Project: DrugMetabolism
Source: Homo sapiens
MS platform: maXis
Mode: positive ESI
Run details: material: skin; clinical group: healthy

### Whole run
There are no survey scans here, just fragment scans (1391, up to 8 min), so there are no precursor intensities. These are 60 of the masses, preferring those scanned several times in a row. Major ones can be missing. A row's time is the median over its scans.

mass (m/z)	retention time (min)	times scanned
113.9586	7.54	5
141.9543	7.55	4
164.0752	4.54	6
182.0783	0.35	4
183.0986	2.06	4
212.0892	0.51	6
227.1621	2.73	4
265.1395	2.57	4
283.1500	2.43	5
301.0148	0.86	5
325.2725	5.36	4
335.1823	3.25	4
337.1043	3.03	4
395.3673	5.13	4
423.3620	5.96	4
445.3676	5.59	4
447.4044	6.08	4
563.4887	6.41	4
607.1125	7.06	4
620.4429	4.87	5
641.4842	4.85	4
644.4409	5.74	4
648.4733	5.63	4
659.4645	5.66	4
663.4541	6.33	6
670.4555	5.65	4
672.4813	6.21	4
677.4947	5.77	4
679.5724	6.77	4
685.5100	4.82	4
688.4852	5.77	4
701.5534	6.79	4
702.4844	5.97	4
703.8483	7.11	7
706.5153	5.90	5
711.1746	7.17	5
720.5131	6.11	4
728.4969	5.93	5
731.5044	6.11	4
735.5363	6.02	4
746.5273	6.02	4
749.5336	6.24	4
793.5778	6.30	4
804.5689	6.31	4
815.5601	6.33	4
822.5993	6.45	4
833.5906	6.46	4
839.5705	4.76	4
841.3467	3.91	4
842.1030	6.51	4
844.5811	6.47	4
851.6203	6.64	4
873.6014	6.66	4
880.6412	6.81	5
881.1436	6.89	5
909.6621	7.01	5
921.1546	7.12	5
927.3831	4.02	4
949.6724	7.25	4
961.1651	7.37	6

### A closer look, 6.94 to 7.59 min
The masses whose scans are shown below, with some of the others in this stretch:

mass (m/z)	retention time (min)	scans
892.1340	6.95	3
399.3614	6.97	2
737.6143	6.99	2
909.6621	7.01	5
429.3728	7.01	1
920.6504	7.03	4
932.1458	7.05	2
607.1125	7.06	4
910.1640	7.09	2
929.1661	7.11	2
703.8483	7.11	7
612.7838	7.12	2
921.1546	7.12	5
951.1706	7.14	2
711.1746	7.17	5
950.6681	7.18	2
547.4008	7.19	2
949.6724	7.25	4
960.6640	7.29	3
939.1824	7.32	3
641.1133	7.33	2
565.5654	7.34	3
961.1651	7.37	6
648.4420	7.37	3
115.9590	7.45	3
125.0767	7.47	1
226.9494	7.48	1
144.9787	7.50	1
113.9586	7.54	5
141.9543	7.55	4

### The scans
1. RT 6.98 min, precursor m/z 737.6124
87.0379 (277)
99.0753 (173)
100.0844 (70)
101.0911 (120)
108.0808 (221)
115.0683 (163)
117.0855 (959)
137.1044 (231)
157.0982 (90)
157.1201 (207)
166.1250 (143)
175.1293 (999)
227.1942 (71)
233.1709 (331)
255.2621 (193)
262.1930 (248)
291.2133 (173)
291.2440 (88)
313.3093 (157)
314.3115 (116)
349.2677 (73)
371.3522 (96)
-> Ion formula probably C41H85O10+. A better scan would help confirm this. Much of the strong signal is not assigned to this ion.

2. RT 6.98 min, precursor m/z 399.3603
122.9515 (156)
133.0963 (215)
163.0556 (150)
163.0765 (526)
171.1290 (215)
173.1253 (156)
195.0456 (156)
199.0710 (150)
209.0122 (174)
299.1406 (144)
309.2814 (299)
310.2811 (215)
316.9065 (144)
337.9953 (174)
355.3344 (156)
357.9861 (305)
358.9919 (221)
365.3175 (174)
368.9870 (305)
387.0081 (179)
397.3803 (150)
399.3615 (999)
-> Ion formula probably C28H47O+. A better scan would help confirm this.

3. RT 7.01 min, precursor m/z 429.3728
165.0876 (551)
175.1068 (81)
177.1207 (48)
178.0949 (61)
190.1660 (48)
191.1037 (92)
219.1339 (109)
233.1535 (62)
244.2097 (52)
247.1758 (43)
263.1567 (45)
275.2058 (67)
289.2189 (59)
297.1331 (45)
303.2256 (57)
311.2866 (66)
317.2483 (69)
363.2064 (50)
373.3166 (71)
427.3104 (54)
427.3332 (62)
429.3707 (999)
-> Ion formula probably C29H49O2+.

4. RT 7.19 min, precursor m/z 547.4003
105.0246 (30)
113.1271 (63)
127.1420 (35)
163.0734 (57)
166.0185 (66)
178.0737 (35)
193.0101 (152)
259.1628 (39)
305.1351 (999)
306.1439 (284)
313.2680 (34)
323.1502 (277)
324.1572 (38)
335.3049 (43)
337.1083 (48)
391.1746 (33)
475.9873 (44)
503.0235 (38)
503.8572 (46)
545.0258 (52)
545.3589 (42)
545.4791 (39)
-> [M+H]+ of C33H54O6; a weak lead is Tris(2-ethylhexyl)trimellitate, CCCCC(CC)COC(=O)c1ccc(C(=O)OCC(CC)CCCC)c(C(=O)OCC(CC)CCCC)c1 or something close to it. A better scan would help confirm this. (p = 0.54).
Assigned peaks:
m/z 323.1502 C17H23O6+
m/z 305.1351 C17H21O5+
m/z 163.0734 C10H11O2+
Structure candidates for C33H54O6 [M+H]+, most likely first:
Tris(2-ethylhexyl)trimellitate, CCCCC(CC)COC(=O)c1ccc(C(=O)OCC(CC)CCCC)c(C(=O)OCC(CC)CCCC)c1, p=0.34
trioctyl benzene-1,2,4-tricarboxylate, CCCCCCCCOC(=O)c1ccc(C(=O)OCCCCCCCC)c(C(=O)OCCCCCCCC)c1, p=0.15
CCCCCC(C)COC(=O)c1ccc(C(=O)OCCC(C)CCCC)c(C(=O)OCCCCC(C)CC)c1, p=0.04
tris(2-methylheptyl) benzene-1,2,4-tricarboxylate, CCCCCC(C)COC(=O)c1ccc(C(=O)OCC(C)CCCCC)c(C(=O)OCC(C)CCCCC)c1, p=0.04
something else, p=0.43

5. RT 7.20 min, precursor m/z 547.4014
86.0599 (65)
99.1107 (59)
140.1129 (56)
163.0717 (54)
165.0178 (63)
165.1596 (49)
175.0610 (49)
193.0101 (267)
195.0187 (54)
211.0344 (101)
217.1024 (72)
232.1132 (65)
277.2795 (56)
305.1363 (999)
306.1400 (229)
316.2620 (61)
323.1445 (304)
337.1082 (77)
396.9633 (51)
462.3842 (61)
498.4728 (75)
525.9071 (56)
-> Likely formula C33H54O6 ([M+H]+, ion C33H55O6+). (p = 0.91). Likely class: Benzene and substituted derivatives.
Assigned peaks:
m/z 323.1445 C17H23O6+
m/z 305.1363 C17H21O5+
m/z 217.1024 C17H13+
m/z 175.0610 C7H11O5+
m/z 165.0178 C8H5O4+

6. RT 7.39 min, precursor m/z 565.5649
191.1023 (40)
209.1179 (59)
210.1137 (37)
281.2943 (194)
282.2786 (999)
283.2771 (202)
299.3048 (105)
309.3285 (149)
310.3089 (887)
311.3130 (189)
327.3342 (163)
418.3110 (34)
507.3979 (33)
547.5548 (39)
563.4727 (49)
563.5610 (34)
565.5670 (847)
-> Likely N-[2-(hexadecanoylamino)ethyl]octadecanamide, CCCCCCCCCCCCCCCCCC(=O)NCCNC(=O)CCCCCCCCCCCCCCC or a close isomer (C36H72N2O2, [M+H]+). (p = 0.72).
Assigned peaks:
m/z 327.3342 C20H43N2O+
m/z 310.3089 C20H40NO+
m/z 299.3048 C18H39N2O+
m/z 282.2786 C18H36NO+
m/z 281.2943 C18H37N2+

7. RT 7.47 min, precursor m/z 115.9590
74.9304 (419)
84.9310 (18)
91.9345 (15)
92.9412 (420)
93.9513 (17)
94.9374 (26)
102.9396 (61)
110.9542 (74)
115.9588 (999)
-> Likely inorganic or metal-containing ion. (p = 0.80)

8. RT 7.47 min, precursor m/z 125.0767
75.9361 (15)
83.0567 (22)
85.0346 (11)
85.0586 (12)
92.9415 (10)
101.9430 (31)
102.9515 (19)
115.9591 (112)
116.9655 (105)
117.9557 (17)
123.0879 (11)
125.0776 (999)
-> Likely inorganic or metal-containing ion. (p = 0.80)

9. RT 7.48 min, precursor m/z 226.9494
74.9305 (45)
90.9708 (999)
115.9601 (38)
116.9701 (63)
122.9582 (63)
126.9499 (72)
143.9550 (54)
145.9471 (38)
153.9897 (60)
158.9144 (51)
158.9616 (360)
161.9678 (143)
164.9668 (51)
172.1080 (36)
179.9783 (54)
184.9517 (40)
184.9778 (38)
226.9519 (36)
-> Likely salt cluster ion. A better scan would help confirm this. (p = 0.74)

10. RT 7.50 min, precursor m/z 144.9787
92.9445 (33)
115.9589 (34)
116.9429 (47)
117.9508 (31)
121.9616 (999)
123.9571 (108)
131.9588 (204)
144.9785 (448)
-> Likely inorganic or metal-containing ion. (p = 0.80)

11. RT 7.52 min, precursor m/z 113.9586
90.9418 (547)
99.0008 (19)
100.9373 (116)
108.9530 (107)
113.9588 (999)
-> Likely inorganic or metal-containing ion. A better scan would help confirm this. (p = 0.71)

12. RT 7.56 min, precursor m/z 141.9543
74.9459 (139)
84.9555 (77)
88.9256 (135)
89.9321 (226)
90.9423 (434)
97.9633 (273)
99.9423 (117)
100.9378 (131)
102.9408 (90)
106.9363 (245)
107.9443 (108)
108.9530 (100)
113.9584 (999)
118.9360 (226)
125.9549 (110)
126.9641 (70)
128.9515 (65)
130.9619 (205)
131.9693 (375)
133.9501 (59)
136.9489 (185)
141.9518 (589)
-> Likely inorganic or metal-containing ion. (p = 0.80)

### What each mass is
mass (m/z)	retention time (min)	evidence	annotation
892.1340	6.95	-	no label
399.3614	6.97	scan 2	tentatively C28H47O+
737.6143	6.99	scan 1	tentatively C41H85O10+ (the spectrum may be mixed)
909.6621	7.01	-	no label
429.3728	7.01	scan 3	tentatively C29H49O2+
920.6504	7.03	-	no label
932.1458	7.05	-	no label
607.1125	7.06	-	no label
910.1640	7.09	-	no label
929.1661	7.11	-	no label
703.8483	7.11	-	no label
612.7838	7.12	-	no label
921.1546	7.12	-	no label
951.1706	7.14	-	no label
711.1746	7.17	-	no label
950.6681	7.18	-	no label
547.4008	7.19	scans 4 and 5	tentatively Tris(2-ethylhexyl)trimellitate or an isomer, C33H54O6 [M+H]+, usually a lab contaminant
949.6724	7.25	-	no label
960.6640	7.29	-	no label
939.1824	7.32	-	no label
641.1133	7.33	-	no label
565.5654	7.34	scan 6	likely N-[2-(hexadecanoylamino)ethyl]octadecanamide or an isomer, C36H72N2O2 [M+H]+, usually a lab contaminant
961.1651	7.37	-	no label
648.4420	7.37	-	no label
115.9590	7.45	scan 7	probably an inorganic or metal-containing ion
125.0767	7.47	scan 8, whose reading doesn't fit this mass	no label
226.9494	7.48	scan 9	probably a salt cluster ion
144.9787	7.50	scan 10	probably an inorganic or metal-containing ion
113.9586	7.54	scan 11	probably an inorganic or metal-containing ion
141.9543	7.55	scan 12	probably an inorganic or metal-containing ion